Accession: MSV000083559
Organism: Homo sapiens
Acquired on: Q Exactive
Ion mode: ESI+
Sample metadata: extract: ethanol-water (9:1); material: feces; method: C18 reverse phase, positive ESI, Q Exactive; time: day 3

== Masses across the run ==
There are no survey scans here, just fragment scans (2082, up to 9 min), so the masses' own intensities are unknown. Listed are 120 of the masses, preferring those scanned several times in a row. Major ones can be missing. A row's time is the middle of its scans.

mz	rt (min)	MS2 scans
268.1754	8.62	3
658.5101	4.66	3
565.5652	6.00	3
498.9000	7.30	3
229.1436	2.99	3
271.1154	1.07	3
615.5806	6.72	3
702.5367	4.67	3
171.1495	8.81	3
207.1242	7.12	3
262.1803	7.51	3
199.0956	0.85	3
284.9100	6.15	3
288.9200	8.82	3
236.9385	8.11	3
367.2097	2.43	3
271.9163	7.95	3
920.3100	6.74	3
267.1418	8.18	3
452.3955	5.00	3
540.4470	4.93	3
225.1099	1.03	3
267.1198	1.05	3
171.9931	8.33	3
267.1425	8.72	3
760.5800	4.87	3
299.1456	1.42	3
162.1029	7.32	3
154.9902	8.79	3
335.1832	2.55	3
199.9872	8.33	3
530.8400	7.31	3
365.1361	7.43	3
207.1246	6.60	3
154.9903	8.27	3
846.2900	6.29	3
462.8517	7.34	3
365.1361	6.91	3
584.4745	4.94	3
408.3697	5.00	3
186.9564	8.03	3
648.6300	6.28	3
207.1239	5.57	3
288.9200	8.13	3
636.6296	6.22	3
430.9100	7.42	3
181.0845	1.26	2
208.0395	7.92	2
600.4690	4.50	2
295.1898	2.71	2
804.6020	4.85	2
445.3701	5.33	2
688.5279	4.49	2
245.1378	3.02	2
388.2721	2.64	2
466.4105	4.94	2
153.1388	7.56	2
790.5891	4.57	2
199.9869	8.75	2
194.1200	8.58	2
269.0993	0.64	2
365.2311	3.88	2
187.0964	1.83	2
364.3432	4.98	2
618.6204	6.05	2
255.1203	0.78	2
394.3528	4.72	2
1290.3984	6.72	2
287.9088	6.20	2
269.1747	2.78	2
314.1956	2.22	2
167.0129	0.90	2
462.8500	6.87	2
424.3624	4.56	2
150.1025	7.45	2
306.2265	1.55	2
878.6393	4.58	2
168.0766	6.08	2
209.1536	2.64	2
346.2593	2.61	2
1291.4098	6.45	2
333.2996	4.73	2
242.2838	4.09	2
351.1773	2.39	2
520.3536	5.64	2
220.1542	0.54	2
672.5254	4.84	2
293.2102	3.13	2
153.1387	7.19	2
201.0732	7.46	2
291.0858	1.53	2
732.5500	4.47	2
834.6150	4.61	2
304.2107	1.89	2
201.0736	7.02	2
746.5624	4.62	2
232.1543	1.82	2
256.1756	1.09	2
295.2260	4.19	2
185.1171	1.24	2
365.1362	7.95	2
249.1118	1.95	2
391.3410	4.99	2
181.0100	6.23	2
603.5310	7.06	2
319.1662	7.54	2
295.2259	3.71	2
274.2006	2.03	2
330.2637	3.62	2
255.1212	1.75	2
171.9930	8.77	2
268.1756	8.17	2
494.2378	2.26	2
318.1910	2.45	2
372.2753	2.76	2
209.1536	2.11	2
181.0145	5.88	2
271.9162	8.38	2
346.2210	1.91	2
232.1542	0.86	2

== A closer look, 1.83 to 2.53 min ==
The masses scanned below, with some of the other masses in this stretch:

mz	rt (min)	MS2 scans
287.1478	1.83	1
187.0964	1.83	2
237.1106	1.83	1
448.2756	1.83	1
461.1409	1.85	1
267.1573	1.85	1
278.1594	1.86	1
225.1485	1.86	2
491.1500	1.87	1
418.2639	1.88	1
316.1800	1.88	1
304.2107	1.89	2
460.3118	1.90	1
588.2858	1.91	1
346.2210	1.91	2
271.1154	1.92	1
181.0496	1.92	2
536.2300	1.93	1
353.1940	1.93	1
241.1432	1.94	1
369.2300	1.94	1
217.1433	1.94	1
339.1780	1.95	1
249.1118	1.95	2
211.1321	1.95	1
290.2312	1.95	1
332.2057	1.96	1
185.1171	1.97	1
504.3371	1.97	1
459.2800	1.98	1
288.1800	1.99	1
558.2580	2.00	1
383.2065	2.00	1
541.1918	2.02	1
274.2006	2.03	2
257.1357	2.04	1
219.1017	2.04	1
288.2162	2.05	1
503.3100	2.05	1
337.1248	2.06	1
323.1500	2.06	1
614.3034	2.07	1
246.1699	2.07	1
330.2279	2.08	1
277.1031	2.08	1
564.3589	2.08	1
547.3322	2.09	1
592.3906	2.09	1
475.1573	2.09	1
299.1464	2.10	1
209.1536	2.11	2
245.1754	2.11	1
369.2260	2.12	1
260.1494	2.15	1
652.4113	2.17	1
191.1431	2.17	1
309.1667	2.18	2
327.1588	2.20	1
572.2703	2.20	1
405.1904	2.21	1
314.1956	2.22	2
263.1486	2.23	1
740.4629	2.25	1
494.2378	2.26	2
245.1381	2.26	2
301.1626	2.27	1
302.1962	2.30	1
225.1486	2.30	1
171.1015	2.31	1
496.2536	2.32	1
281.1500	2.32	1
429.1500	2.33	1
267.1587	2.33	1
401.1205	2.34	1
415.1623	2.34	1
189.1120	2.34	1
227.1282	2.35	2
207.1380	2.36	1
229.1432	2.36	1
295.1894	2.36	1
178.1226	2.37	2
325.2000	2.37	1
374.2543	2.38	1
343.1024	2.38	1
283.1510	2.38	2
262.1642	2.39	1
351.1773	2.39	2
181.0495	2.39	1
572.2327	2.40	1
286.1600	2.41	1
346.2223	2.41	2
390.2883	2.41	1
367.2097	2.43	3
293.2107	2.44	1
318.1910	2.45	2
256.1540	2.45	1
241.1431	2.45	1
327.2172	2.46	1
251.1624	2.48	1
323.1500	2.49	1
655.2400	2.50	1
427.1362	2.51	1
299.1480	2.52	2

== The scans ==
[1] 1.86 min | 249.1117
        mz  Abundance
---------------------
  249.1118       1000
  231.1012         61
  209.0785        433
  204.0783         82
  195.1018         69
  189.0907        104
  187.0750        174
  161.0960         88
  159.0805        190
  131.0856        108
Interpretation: C14H17O4+; most likely C14H16O4 as [M+H]+. No structure assigned.
Assigned peaks:
m/z 131.0856 C10H11+ (C4H6O4 lost)
m/z 159.0805 C11H11O+ (C3H6O3 lost)
m/z 161.0960 C11H13O+ (C3H4O3 lost)
m/z 187.0750 C12H11O2+ (C2H6O2 lost)
m/z 189.0907 C12H13O2+ (C2H4O2 lost)
m/z 195.1018 C11H15O3+ (C3H2O lost)
m/z 204.0783 C12H12O3+•
m/z 231.1012 C14H15O3+ (H2O lost)
m/z 249.1118 C14H17O4+ (precursor)

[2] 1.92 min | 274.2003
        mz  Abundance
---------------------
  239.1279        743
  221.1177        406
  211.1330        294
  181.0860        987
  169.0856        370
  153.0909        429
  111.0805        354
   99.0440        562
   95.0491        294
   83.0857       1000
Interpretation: Best ion formula, uncertain: C14H28NO4+.
Assigned peaks:
m/z 83.0857 C6H11+ (C8H17NO4 lost)
m/z 95.0491 C6H7O+
m/z 99.0440 C5H7O2+ (C9H21NO2 lost)
m/z 111.0805 C7H11O+ (C7H17NO3 lost)
m/z 211.1330 C12H19O3+

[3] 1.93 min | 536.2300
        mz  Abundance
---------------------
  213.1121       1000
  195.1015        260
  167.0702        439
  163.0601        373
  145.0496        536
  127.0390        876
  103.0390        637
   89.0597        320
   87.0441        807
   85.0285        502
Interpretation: C23H38NO13+; most likely C23H34O13 as [M+NH4]+. No structure assigned.
Assigned peaks:
m/z 85.0285 C4H5O2+
m/z 87.0441 C4H7O2+
m/z 89.0597 C4H9O2+
m/z 103.0390 C4H7O3+
m/z 127.0390 C6H7O3+
m/z 145.0496 C6H9O4+
m/z 163.0601 C6H11O5+
m/z 167.0702 C9H11O3+
m/z 195.1015 C11H15O3+
m/z 213.1121 C11H17O4+

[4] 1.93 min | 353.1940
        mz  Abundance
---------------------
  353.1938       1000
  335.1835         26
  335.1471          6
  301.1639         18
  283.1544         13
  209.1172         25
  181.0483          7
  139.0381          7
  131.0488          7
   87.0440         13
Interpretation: Best ion formula, uncertain: C17H30NaO6+.
Assigned peaks:
m/z 87.0440 C4H7O2+
m/z 131.0488 C9H7O+
m/z 139.0381 C7H7O3+
m/z 209.1172 C12H17O3+
m/z 283.1544 C15H23O5+
m/z 335.1835 C17H28NaO5+ (H2O lost)
m/z 353.1938 C17H30NaO6+ (precursor)

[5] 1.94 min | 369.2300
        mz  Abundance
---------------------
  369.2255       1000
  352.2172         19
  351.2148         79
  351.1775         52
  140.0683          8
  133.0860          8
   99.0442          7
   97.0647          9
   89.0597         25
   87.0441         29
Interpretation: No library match. Formula: undetermined. Small ions: 89.0597 C4H9O2+, 87.0441 C4H7O2+.

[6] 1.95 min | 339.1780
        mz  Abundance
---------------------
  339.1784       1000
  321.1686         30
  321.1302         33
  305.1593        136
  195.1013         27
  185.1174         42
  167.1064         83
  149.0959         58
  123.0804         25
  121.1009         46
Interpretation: Best ion formula, uncertain: C18H27O6+. A better scan would help confirm this.
Assigned peaks:
m/z 121.1009 C9H13+
m/z 123.0804 C8H11O+
m/z 149.0959 C10H13O+ (C8H14O5 lost)
m/z 167.1064 C10H15O2+ (C8H12O4 lost)
m/z 185.1174 C10H17O3+ (C8H10O3 lost)
m/z 195.1013 C11H15O3+ (C7H12O3 lost)
m/z 321.1686 C18H25O5+ (H2O lost)
m/z 339.1784 C18H27O6+ (precursor)

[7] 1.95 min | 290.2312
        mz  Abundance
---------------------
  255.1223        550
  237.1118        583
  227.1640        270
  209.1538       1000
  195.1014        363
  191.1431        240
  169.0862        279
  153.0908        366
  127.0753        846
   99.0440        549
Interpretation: Best ion formula, uncertain: C15H32NO4+.
Assigned peaks:
m/z 99.0440 C5H7O2+
m/z 127.0753 C7H11O2+
m/z 153.0908 C9H13O2+
m/z 191.1431 C13H19O+
m/z 209.1538 C13H21O2+
m/z 227.1640 C13H23O3+

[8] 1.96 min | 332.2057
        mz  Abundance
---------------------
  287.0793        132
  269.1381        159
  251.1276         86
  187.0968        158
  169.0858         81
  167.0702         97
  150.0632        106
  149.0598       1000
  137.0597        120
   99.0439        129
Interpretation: Composition C16H30NO6+; not identified further. A better scan would help confirm this.
Assigned peaks:
m/z 99.0439 C5H7O2+
m/z 137.0597 C8H9O2+
m/z 149.0598 C9H9O2+
m/z 167.0702 C9H11O3+
m/z 169.0858 C9H13O3+ (C7H17NO3 lost)
m/z 187.0968 C9H15O4+ (C7H15NO2 lost)
m/z 251.1276 C14H19O4+
m/z 269.1381 C14H21O5+

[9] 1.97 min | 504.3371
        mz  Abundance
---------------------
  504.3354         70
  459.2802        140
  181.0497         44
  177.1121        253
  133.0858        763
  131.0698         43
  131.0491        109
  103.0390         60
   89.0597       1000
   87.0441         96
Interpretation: [M+NH4]+ of C22H46O11; best candidate, uncertain: CCOCCOCCOCCOCCOCCOCCOCCOCCOCCOCCO.
Assigned peaks:
m/z 87.0441 C4H7O2+
m/z 89.0597 C4H9O2+
m/z 103.0390 C4H7O3+
m/z 131.0491 C9H7O+
m/z 131.0698 C6H11O3+
m/z 133.0858 C6H13O3+
m/z 177.1121 C8H17O4+
m/z 181.0497 C9H9O4+
m/z 459.2802 C20H43O11+ (C2H7N lost)
m/z 504.3354 C22H50NO11+ (precursor)
Candidates for C22H46O11 [M+NH4]+, with the chance of each:
CCOCCOCCOCCOCCOCCOCCOCCOCCOCCOCCO, p=0.63
OCCOCCOCCOCCOCCCCOCCOCCOCCOCCOCCO, p=0.03
not listed, p=0.34

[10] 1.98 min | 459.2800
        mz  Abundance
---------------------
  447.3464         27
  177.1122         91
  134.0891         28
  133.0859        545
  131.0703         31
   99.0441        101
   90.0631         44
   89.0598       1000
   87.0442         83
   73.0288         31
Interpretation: Likely decaethylene glycol, OCCOCCOCCOCCOCCOCCOCCOCCOCCOCCO (C20H42O11, [M+H]+).
Assigned peaks:
m/z 87.0442 C4H7O2+
m/z 89.0598 C4H9O2+ (piece *CCOCCO)
m/z 99.0441 C5H7O2+
m/z 133.0859 C6H13O3+ (piece *CCOCCOCCO)
m/z 177.1122 C8H17O4+ (piece *CCOCCOCCOCCO)
Candidates for C20H42O11 [M+H]+, with the chance of each:
decaethylene glycol, OCCOCCOCCOCCOCCOCCOCCOCCOCCOCCO, p=0.77
not listed, p=0.23

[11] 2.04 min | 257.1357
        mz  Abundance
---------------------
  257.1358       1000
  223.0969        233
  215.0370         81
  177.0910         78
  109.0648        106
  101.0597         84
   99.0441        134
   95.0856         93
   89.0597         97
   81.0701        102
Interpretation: C11H22NaO5+; most likely C11H22O5 as [M+Na]+. No structure assigned. Another ion of the same compound would help confirm this.
Assigned peaks:
m/z 81.0701 C6H9+
m/z 89.0597 C4H9O2+ (C7H13NaO3 lost)
m/z 95.0856 C7H11+
m/z 99.0441 C5H7O2+
m/z 101.0597 C5H9O2+ (C6H13NaO3 lost)
m/z 109.0648 C7H9O+
m/z 257.1358 C11H22NaO5+ (precursor)

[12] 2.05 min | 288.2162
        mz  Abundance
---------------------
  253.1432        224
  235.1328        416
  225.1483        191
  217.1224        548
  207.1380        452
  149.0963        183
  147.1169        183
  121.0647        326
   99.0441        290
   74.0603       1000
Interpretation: Best ion formula, uncertain: C15H30NO4+. A better scan would help confirm this.
Assigned peaks:
m/z 99.0441 C5H7O2+ (C10H23NO2 lost)
m/z 121.0647 C8H9O+
m/z 147.1169 C11H15+
m/z 149.0963 C10H13O+
m/z 207.1380 C13H19O2+
m/z 225.1483 C13H21O3+

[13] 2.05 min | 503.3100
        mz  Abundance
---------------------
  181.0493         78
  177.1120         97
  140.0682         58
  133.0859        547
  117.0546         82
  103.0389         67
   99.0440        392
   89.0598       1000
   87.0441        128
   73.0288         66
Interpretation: Likely undecaethylene glycol, OCCOCCOCCOCCOCCOCCOCCOCCOCCOCCOCCO (C22H46O12, [M+H]+). Likely class: Organooxygen compounds.
Assigned peaks:
m/z 73.0288 C3H5O2+
m/z 87.0441 C4H7O2+
m/z 89.0598 C4H9O2+ (piece *CCOCCO)
m/z 99.0440 C5H7O2+
m/z 103.0389 C4H7O3+
m/z 117.0546 C5H9O3+
m/z 133.0859 C6H13O3+ (piece *CCOCCOCCO)
m/z 177.1120 C8H17O4+ (piece *CCOCCOCCOCCO)
m/z 181.0493 C9H9O4+
Candidates for C22H46O12 [M+H]+, with the chance of each:
undecaethylene glycol, OCCOCCOCCOCCOCCOCCOCCOCCOCCOCCOCCO, p=0.89
not listed, p=0.11

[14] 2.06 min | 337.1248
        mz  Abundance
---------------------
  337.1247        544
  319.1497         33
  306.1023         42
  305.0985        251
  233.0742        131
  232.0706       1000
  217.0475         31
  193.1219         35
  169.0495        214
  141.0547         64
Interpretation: C15H22NaO7+; most likely C15H22O7 as [M+Na]+. No structure assigned.
Assigned peaks:
m/z 141.0547 C7H9O3+ (C8H13NaO4 lost)
m/z 169.0495 C8H9O4+ (C7H13NaO3 lost)
m/z 232.0706 C11H13NaO4+•
m/z 305.0985 C14H18NaO6+ (CH4O lost)
m/z 337.1247 C15H22NaO7+ (precursor)
Candidates for C15H22O7 [M+Na]+, with the chance of each:
COc1cc(C=CCO)cc(OC)c1OC(CO)C(O)CO (in silico), p=0.22
not listed, p=0.78

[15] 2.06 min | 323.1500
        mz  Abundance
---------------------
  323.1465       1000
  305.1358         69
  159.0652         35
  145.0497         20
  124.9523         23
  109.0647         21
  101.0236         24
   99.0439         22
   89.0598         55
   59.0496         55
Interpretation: Best ion formula, uncertain: C17H23O6+. A better scan would help confirm this.
Assigned peaks:
m/z 59.0496 C3H7O+
m/z 89.0598 C4H9O2+
m/z 99.0439 C5H7O2+
m/z 101.0236 C4H5O3+
m/z 109.0647 C7H9O+
m/z 145.0497 C6H9O4+ (C11H14O2 lost)
m/z 159.0652 C7H11O4+ (C10H12O2 lost)
m/z 323.1465 C17H23O6+ (precursor)

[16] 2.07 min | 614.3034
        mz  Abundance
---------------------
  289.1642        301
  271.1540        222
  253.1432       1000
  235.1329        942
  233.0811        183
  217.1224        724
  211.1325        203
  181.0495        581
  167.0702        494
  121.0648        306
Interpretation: [M+NH4]+ of C26H44O15; a weak lead is CC(CC=CCC(C)C(CC(=O)O)OC1OC(COC2OC(C)C(O)C(O)C2O)C(O)C(O)C1O)C(O)CC(=O)O or something close to it.
Assigned peaks:
m/z 121.0648 C8H9O+
m/z 167.0702 C9H11O3+
m/z 181.0495 C9H9O4+
m/z 211.1325 C12H19O3+
m/z 217.1224 C14H17O2+
m/z 233.0811 C13H13O4+
m/z 235.1329 C14H19O3+
m/z 253.1432 C14H21O4+
m/z 271.1540 C14H23O5+
m/z 289.1642 C14H25O6+
Candidates for C26H44O15 [M+NH4]+, with the chance of each:
CC(CC=CCC(C)C(CC(=O)O)OC1OC(COC2OC(C)C(O)C(O)C2O)C(O)C(O)C1O)C(O)CC(=O)O, p=0.12
not listed, p=0.88

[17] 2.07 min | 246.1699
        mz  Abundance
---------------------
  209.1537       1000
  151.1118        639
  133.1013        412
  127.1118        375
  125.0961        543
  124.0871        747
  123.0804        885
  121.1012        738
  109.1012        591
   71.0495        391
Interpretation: C12H24NO4+; most likely C12H20O4 as [M+NH4]+. No structure assigned.
Assigned peaks:
m/z 71.0495 C4H7O+ (C8H17NO3 lost)
m/z 109.1012 C8H13+ (C4H11NO4 lost)
m/z 121.1012 C9H13+
m/z 123.0804 C8H11O+
m/z 125.0961 C8H13O+ (C4H11NO3 lost)
m/z 127.1118 C8H15O+ (C4H9NO3 lost)
m/z 133.1013 C10H13+
m/z 151.1118 C10H15O+

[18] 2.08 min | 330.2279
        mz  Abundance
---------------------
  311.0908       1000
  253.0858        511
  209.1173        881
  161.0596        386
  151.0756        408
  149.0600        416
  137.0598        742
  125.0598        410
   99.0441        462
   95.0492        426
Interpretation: Best ion formula, uncertain: C17H32NO5+. A better scan would help confirm this.
Assigned peaks:
m/z 95.0492 C6H7O+
m/z 99.0441 C5H7O2+
m/z 125.0598 C7H9O2+
m/z 137.0598 C8H9O2+
m/z 149.0600 C9H9O2+
m/z 151.0756 C9H11O2+
m/z 161.0596 C10H9O2+

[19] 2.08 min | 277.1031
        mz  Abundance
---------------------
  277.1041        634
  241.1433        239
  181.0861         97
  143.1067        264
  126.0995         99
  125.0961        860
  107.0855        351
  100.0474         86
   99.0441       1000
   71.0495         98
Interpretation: Best ion formula, uncertain: C13H18NaO5+. A better scan would help confirm this.
Assigned peaks:
m/z 71.0495 C4H7O+
m/z 99.0441 C5H7O2+ (C8H11NaO3 lost)
m/z 107.0855 C8H11+ (C5H7NaO5 lost)
m/z 125.0961 C8H13O+ (C5H5NaO4 lost)
m/z 143.1067 C8H15O2+ (C5H3NaO3 lost)
m/z 181.0861 C10H13O3+ (C3H5NaO2 lost)
m/z 277.1041 C13H18NaO5+ (precursor)

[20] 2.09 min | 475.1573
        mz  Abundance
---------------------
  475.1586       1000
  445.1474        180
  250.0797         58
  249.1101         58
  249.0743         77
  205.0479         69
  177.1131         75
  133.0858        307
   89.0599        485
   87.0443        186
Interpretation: Composition C22H28NaO10+; not identified further. Another ion of the same compound would help confirm this.
Assigned peaks:
m/z 87.0443 C4H7O2+
m/z 89.0599 C4H9O2+
m/z 133.0858 C6H13O3+
m/z 177.1131 C8H17O4+
m/z 205.0479 C9H10NaO4+
m/z 249.1101 C12H18NaO4+
m/z 250.0797 C11H15NaO5+•
m/z 445.1474 C21H26NaO9+ (CH2O lost)
m/z 475.1586 C22H28NaO10+ (precursor)

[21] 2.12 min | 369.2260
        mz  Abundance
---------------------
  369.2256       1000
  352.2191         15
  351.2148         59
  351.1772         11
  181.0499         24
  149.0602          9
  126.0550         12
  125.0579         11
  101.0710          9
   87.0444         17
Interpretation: Composition C18H34NaO6+; not identified further. Possibly formed in the source.
Assigned peaks:
m/z 87.0444 C4H7O2+
m/z 125.0579 C5H10NaO2+
m/z 149.0602 C9H9O2+
m/z 351.2148 C18H32NaO5+ (H2O lost)
m/z 369.2256 C18H34NaO6+ (precursor)

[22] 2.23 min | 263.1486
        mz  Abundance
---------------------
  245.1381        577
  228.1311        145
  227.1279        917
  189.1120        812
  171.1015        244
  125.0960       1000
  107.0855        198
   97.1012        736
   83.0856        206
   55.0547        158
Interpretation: Tentative: MG 9:1;O2 (C12H22O6, [M+H]+).
Assigned peaks:
m/z 55.0547 C4H7+
m/z 83.0856 C6H11+ (C6H12O6 lost)
m/z 97.1012 C7H13+ (C5H10O6 lost)
m/z 107.0855 C8H11+
m/z 125.0960 C8H13O+ (C4H10O5 lost)
m/z 171.1015 C9H15O3+ (C3H8O3 lost)
m/z 189.1120 C9H17O4+ (C3H6O2 lost)
m/z 227.1279 C12H19O4+ (2 H2O lost)
m/z 245.1381 C12H21O5+ (H2O lost)

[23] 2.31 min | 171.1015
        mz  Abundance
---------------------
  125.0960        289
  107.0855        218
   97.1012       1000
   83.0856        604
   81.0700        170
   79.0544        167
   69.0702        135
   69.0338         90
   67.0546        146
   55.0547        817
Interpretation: Composition C9H15O3+; not identified further. Likely class: Lactones.
Assigned peaks:
m/z 55.0547 C4H7+ (C5H8O3 lost)
m/z 67.0546 C5H7+ (C4H8O3 lost)
m/z 69.0338 C4H5O+ (C5H10O2 lost)
m/z 69.0702 C5H9+ (C4H6O3 lost)
m/z 79.0544 C6H7+ (C3H8O3 lost)
m/z 81.0700 C6H9+ (C3H6O3 lost)
m/z 83.0856 C6H11+ (C3H4O3 lost)
m/z 97.1012 C7H13+ (C2H2O3 lost)
m/z 107.0855 C8H11+ (CH2O2 + H2O lost)
m/z 125.0960 C8H13O+ (CH2O2 lost)

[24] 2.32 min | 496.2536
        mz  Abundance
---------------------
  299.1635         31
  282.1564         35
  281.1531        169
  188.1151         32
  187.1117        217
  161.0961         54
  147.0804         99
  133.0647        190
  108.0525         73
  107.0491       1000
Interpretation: [M+NH4]+ of C25H34O9; a weak lead is OCC1OC(OC(CCc2ccc(O)cc2)CC(O)CCc2ccc(O)cc2)C(O)C(O)C1O or something close to it.
Assigned peaks:
m/z 107.0491 C7H7O+
m/z 133.0647 C9H9O+
m/z 147.0804 C10H11O+
m/z 161.0961 C11H13O+
m/z 187.1117 C13H15O+

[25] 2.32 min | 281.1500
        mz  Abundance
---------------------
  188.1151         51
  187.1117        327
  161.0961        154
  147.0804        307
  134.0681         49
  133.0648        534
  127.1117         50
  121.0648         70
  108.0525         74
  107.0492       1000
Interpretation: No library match. Ranked ion formulas (unconfirmed): C14H21N2O4+ 0.21.

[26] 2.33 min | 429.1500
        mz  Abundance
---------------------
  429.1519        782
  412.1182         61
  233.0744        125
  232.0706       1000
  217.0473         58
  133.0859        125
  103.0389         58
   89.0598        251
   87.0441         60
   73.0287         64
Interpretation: C21H26NaO8+; most likely C21H26O8 as [M+Na]+. No structure assigned.
Assigned peaks:
m/z 73.0287 C3H5O2+
m/z 87.0441 C4H7O2+
m/z 89.0598 C4H9O2+
m/z 103.0389 C4H7O3+
m/z 133.0859 C6H13O3+
m/z 217.0473 C10H10NaO4+
m/z 232.0706 C11H13NaO4+•
m/z 429.1519 C21H26NaO8+ (precursor)
Candidates for C21H26O8 [M+Na]+, with the chance of each:
COc1cc(C(O)C(CO)Oc2c(OC)cc(C=CCO)cc2OC)ccc1O, p=0.45
COc1cc(C(O)C(C)Oc2c(OC)cc(C=CCO)cc2OC)cc(O)c1O (in silico), p=0.03
not listed, p=0.52

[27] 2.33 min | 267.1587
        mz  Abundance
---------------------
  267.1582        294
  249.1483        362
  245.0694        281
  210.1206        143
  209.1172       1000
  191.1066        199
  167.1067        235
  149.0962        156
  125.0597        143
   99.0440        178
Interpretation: C15H23O4+; most likely C15H22O4 as [M+H]+. No structure assigned.
Assigned peaks:
m/z 99.0440 C5H7O2+ (C10H16O2 lost)
m/z 125.0597 C7H9O2+ (C8H14O2 lost)
m/z 149.0962 C10H13O+ (C5H10O3 lost)
m/z 167.1067 C10H15O2+ (C5H8O2 lost)
m/z 191.1066 C12H15O2+ (C3H8O2 lost)
m/z 209.1172 C12H17O3+ (C3H6O lost)
m/z 249.1483 C15H21O3+ (H2O lost)
m/z 267.1582 C15H23O4+ (precursor)

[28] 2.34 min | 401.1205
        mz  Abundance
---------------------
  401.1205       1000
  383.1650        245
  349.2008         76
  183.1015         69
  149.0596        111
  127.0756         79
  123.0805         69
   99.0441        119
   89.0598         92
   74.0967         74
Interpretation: C19H22NaO8+; most likely C19H22O8 as [M+Na]+. No structure assigned. A better scan would help confirm this.
Assigned peaks:
m/z 89.0598 C4H9O2+
m/z 99.0441 C5H7O2+
m/z 123.0805 C8H11O+
m/z 127.0756 C7H11O2+
m/z 149.0596 C9H9O2+
m/z 183.1015 C10H15O3+
m/z 401.1205 C19H22NaO8+ (precursor)

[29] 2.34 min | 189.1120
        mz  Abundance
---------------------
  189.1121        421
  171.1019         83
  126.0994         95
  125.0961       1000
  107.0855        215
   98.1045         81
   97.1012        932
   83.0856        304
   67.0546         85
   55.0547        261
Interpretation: Composition C9H17O4+; not identified further. Possibly formed in the source.
Assigned peaks:
m/z 55.0547 C4H7+ (C5H10O4 lost)
m/z 67.0546 C5H7+ (C4H10O4 lost)
m/z 83.0856 C6H11+ (C3H6O4 lost)
m/z 97.1012 C7H13+ (C2H4O4 lost)
m/z 107.0855 C8H11+
m/z 125.0961 C8H13O+ (CH2O2 + H2O lost)
m/z 171.1019 C9H15O3+ (H2O lost)
m/z 189.1121 C9H17O4+ (precursor)

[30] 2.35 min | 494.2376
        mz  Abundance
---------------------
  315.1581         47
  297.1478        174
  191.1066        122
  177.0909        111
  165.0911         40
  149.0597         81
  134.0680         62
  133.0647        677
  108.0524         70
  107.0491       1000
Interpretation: [M+NH4]+, C25H32O9, c1cc(CCC(CC(=O)CCc2ccc(O)cc2)OC2OC(CO)C(O)C(O)C2O)ccc1O, 1,7-bis(4-hydroxyphenyl)-5-[(2R,3R,4S,5S,6R)-3,4,5-trihydroxy-6-(hydroxymethyl)oxan-2-yl]oxyheptan-3-one [level 2] A positional isomer or stereoisomer could give the same spectrum.
Assigned peaks:
m/z 107.0491 C7H7O+
m/z 133.0647 C9H9O+
m/z 149.0597 C9H9O2+
m/z 165.0911 C10H13O2+
m/z 177.0909 C11H13O2+
m/z 191.1066 C12H15O2+
m/z 297.1478 C19H21O3+ (C6H15NO6 lost)
m/z 315.1581 C19H23O4+ (C6H13NO5 lost)

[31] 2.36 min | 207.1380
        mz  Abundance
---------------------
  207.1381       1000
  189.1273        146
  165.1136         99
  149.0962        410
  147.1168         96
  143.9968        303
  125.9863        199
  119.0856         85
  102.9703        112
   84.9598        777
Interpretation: C13H19O2+; most likely C13H18O2 as [M+H]+. No structure assigned.

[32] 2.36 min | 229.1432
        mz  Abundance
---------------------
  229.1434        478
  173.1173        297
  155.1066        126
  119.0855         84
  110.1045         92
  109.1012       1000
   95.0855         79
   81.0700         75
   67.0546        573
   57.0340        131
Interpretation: C12H21O4+; most likely C12H20O4 as [M+H]+. No structure assigned.
Assigned peaks:
m/z 57.0340 C3H5O+ (C9H16O3 lost)
m/z 67.0546 C5H7+ (C7H14O4 lost)
m/z 81.0700 C6H9+ (C6H12O4 lost)
m/z 95.0855 C7H11+ (C5H10O4 lost)
m/z 109.1012 C8H13+ (C4H8O4 lost)
m/z 119.0855 C9H11+
m/z 155.1066 C9H15O2+ (C3H6O2 lost)
m/z 173.1173 C9H17O3+ (C3H4O lost)
m/z 229.1434 C12H21O4+ (precursor)

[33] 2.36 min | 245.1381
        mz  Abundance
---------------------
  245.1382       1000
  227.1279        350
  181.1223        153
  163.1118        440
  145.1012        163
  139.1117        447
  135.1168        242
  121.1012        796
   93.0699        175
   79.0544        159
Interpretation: Appears at about the same time as scan 22, and the two masses fit one molecule, C12H22O6, as [M+H]+ there and [M+H-H2O]+ here. The ion is then C12H21O5+.
Assigned peaks:
m/z 79.0544 C6H7+ (C6H14O5 lost)
m/z 93.0699 C7H9+ (C5H12O5 lost)
m/z 121.1012 C9H13+ (C3H8O5 lost)
m/z 135.1168 C10H15+ (C2H6O5 lost)
m/z 139.1117 C9H15O+ (C3H6O4 lost)
m/z 145.1012 C11H13+
m/z 163.1118 C11H15O+
m/z 181.1223 C11H17O2+ (CH2O2 + H2O lost)
m/z 227.1279 C12H19O4+ (H2O lost)
m/z 245.1382 C12H21O5+ (precursor)

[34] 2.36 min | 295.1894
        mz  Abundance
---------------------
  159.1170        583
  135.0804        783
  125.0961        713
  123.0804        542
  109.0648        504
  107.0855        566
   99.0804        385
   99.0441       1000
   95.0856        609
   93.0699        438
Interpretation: C17H27O4+; most likely C17H26O4 as [M+H]+. No structure assigned.
Assigned peaks:
m/z 93.0699 C7H9+
m/z 95.0856 C7H11+
m/z 99.0441 C5H7O2+ (C12H20O2 lost)
m/z 99.0804 C6H11O+ (C11H16O3 lost)
m/z 107.0855 C8H11+ (C9H16O4 lost)
m/z 109.0648 C7H9O+ (C10H18O3 lost)
m/z 123.0804 C8H11O+ (C9H16O3 lost)
m/z 125.0961 C8H13O+ (C9H14O3 lost)
m/z 135.0804 C9H11O+ (C8H16O3 lost)
m/z 159.1170 C12H15+ (C5H12O4 lost)

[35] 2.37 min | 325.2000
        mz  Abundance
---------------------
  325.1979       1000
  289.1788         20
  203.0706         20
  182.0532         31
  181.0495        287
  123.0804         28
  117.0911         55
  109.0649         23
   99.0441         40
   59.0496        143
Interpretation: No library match. Ranked ion formulas (unconfirmed): C18H29O5+ 0.83. If C18H29O5+: assigned ions: 289.1788 C18H25O3+, 181.0495 C9H9O4+, 123.0804 C8H11O+, 117.0911 C6H13O2+, 109.0649 C7H9O+, 99.0441 C5H7O2+, 59.0496 C3H7O+.

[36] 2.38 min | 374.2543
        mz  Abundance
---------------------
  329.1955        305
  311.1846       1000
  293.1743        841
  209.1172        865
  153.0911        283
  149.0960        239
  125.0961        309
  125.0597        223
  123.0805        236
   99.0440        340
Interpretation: C19H36NO6+; most likely C19H32O6 as [M+NH4]+. No structure assigned.
Assigned peaks:
m/z 99.0440 C5H7O2+
m/z 123.0805 C8H11O+
m/z 125.0597 C7H9O2+
m/z 125.0961 C8H13O+
m/z 149.0960 C10H13O+
m/z 153.0911 C9H13O2+
m/z 293.1743 C17H25O4+
m/z 311.1846 C17H27O5+
m/z 329.1955 C17H29O6+ (C2H7N lost)

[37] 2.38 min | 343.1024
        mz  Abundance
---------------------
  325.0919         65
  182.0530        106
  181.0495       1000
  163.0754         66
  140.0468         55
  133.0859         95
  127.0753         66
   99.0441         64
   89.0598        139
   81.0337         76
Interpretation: [M+H-H2O]+ of C15H20O10; a weak lead is COc1cc(C(=O)OCC2OC(O)C(O)C(O)C2O)cc(OC)c1O or something close to it.
Assigned peaks:
m/z 81.0337 C5H5O+
m/z 89.0598 C4H9O2+
m/z 99.0441 C5H7O2+
m/z 127.0753 C7H11O2+
m/z 133.0859 C6H13O3+
m/z 163.0754 C10H11O2+ (C5H8O7 lost)
m/z 181.0495 C9H9O4+ (C6H10O5 lost)
m/z 325.0919 C15H17O8+ (H2O lost)
Candidates for C15H20O10 [M+H-H2O]+, with the chance of each:
COc1cc(C(=O)OCC2OC(O)C(O)C(O)C2O)cc(OC)c1O, p=0.38
Benzoic acid + 1O, 2MeO, O-Hex, COc1cc(C(=O)OC2OC(CO)C(O)C(O)C2O)cc(OC)c1O, p=0.09
not listed, p=0.53

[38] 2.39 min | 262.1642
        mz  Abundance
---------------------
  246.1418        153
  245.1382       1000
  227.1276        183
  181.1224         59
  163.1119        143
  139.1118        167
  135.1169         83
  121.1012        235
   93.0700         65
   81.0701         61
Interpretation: C12H24NO5+; most likely C12H20O5 as [M+NH4]+. No structure assigned.
Assigned peaks:
m/z 81.0701 C6H9+ (C6H15NO5 lost)
m/z 93.0700 C7H9+
m/z 121.1012 C9H13+
m/z 135.1169 C10H15+
m/z 139.1118 C9H15O+ (C3H9NO4 lost)
m/z 163.1119 C11H15O+
m/z 181.1224 C11H17O2+
m/z 227.1276 C12H19O4+ (H2O + NH3 lost)
m/z 245.1382 C12H21O5+ (NH3 lost)

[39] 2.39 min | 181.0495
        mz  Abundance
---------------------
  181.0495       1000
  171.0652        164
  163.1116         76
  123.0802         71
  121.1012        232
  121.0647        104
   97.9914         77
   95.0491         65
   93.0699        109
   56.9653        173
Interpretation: Composition C9H9O4+; not identified further.

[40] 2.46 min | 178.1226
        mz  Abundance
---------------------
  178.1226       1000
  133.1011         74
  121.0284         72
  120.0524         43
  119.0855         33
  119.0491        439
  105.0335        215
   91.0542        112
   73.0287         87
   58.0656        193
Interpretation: Composition C11H16NO+; not identified further.
Assigned peaks:
m/z 58.0656 C3H8N+ (C8H8O lost)
m/z 91.0542 C7H7+ (C4H9NO lost)
m/z 105.0335 C7H5O+ (C4H11N lost)
m/z 119.0491 C8H7O+ (C3H9N lost)
m/z 119.0855 C9H11+ (C2H5NO lost)
m/z 133.1011 C10H13+ (CH3NO lost)
m/z 178.1226 C11H16NO+ (precursor)
Candidates for C11H16NO [M]+, with the chance of each:
(2-formylphenyl)methyl-trimethylazanium, C[N+](C)(C)Cc1ccccc1C=O, p=0.16
trimethyl(phenacyl)azanium, C[N+](C)(C)CC(=O)c1ccccc1, p=0.09
(3-formylphenyl)methyl-trimethylazanium, C[N+](C)(C)Cc1cccc(C=O)c1, p=0.06
not listed, p=0.69

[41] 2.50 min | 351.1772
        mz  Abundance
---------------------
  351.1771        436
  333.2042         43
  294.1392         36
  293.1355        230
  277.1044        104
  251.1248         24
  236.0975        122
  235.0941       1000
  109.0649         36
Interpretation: C17H28NaO6+; most likely C17H28O6 as [M+Na]+. No structure assigned.
Assigned peaks:
m/z 235.0941 C11H16NaO4+ (C6H12O2 lost)
m/z 277.1044 C13H18NaO5+ (C4H10O lost)
m/z 293.1355 C14H22NaO5+ (C3H6O lost)
m/z 351.1771 C17H28NaO6+ (precursor)

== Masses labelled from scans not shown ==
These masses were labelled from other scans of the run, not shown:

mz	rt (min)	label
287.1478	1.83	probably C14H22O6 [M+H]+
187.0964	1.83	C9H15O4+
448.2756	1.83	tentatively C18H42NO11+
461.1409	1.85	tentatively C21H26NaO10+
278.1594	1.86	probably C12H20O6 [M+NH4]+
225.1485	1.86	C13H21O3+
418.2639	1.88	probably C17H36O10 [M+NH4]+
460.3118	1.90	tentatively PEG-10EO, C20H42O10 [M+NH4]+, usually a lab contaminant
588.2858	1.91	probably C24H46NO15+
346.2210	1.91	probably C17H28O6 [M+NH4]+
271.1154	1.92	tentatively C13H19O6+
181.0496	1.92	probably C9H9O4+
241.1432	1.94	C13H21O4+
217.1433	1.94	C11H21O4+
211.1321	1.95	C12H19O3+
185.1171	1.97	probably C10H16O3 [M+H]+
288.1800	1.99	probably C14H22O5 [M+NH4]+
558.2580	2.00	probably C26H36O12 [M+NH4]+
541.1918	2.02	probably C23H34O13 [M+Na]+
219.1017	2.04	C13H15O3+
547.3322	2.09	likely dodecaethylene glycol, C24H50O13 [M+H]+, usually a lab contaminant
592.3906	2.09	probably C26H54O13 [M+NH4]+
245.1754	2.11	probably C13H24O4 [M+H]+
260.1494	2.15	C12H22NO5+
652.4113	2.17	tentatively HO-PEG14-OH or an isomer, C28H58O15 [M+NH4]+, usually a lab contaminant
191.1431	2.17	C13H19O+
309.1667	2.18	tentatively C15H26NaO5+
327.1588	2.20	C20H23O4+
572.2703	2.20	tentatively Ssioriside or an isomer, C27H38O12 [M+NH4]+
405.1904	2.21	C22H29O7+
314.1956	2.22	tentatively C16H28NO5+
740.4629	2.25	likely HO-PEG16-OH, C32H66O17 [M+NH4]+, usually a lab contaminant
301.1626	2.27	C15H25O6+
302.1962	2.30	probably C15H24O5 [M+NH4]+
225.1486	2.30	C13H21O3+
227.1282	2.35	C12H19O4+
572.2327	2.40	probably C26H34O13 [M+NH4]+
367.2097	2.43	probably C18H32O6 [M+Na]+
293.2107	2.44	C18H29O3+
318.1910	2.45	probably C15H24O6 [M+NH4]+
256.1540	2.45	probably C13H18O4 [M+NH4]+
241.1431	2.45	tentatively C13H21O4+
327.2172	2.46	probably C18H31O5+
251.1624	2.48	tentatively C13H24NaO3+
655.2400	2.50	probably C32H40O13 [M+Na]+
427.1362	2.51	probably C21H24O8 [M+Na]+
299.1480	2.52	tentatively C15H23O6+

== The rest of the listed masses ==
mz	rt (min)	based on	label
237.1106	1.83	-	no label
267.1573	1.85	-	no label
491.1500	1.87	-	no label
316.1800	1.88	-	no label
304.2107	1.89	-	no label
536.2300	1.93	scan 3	probably C23H34O13 [M+NH4]+
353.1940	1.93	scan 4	tentatively C17H30NaO6+
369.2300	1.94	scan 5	no label
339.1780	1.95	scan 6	tentatively C18H27O6+
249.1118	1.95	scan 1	probably C14H16O4 [M+H]+
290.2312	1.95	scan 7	tentatively C15H32NO4+
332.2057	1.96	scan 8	probably C16H30NO6+
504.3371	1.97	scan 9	tentatively CCOCCOCCOCCOCCOCCOCCOCCOCCOCCOCCO, C22H46O11 [M+NH4]+, usually a lab contaminant
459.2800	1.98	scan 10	likely decaethylene glycol, C20H42O11 [M+H]+, usually a lab contaminant
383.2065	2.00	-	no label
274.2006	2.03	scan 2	tentatively C14H28NO4+
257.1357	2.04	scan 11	probably C11H22O5 [M+Na]+
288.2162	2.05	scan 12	tentatively C15H30NO4+
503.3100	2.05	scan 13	likely undecaethylene glycol, C22H46O12 [M+H]+, usually a lab contaminant
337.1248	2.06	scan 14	probably C15H22O7 [M+Na]+
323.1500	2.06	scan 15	tentatively C17H23O6+
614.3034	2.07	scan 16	tentatively CC(CC=CCC(C)C(CC(=O)O)OC1OC(COC2OC(C)C(O)C(O)C2O)C(O)C(O)C1O)C(O)CC(=O)O or an isomer, C26H44O15 [M+NH4]+
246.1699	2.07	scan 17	probably C12H20O4 [M+NH4]+
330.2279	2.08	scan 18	tentatively C17H32NO5+
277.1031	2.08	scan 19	tentatively C13H18NaO5+
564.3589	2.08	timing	probably [M+NH4]+ of the molecule that gives 547.3322 (likely dodecaethylene glycol), usually a lab contaminant
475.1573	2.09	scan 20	probably C22H28NaO10+
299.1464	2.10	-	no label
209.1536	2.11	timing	probably [M+H-2H2O]+ of the molecule that gives 245.1754 (C13H24O4)
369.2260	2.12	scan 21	C18H34NaO6+
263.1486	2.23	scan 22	tentatively MG 9:1;O2 or an isomer, C12H22O6 [M+H]+
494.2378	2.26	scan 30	putatively 1,7-bis(4-hydroxyphenyl)-5-[(2R,3R,4S,5S,6R)-3,4,5-trihydroxy-6-(hydroxymethyl)oxan-2-yl]oxyheptan-3-one or an isomer, C25H32O9 [M+NH4]+
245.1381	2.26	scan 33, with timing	probably [M+H-H2O]+ of the molecule that gives 263.1486 (tentatively MG 9:1;O2 or an isomer)
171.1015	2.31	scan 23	C9H15O3+
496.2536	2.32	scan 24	tentatively OCC1OC(OC(CCc2ccc(O)cc2)CC(O)CCc2ccc(O)cc2)C(O)C(O)C1O or an isomer, C25H34O9 [M+NH4]+
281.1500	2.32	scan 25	no label
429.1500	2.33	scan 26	probably C21H26O8 [M+Na]+
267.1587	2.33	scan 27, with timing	probably [M+H-H2O]+ of the molecule that gives 302.1962 (C15H24O5)
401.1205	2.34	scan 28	probably C19H22O8 [M+Na]+
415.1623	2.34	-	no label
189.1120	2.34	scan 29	C9H17O4+
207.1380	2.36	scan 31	probably C13H18O2 [M+H]+
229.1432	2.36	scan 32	probably C12H20O4 [M+H]+
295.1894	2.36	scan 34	probably C17H26O4 [M+H]+
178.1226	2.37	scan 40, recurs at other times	C11H16NO+ (perhaps background, or a peak's tail)
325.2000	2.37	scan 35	no label
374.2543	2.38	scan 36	probably C19H32O6 [M+NH4]+
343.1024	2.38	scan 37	tentatively COc1cc(C(=O)OCC2OC(O)C(O)C(O)C2O)cc(OC)c1O or an isomer, C15H20O10 [M+H-H2O]+
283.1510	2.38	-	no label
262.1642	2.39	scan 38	probably C12H20O5 [M+NH4]+
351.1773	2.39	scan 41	probably C17H28O6 [M+Na]+
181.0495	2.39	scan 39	probably C9H9O4+
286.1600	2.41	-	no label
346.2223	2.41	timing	probably [M+NH4]+ of the molecule that gives 351.1773 (C17H28O6)
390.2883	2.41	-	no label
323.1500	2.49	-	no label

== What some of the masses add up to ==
- At 2.09 min, 2 masses probably come from one molecule, likely dodecaethylene glycol (C24H50O13), usually a lab contaminant: 547.3322 [M+H]+ and 564.3589 [M+NH4]+.
- At 2.11 min, 2 masses probably come from one molecule, C13H24O4: 245.1754 [M+H]+ and 209.1536 [M+H-2H2O]+.
- At 2.23 min, 2 masses probably come from one molecule, tentatively MG 9:1;O2 or an isomer (C12H22O6): 263.1486 [M+H]+ and 245.1381 [M+H-H2O]+.
- At 2.30 min, 2 masses probably come from one molecule, C15H24O5: 302.1962 [M+NH4]+ and 267.1587 [M+H-H2O]+.
- At 2.39 min, 2 masses probably come from one molecule, C17H28O6: 351.1773 [M+Na]+ and 346.2223 [M+NH4]+.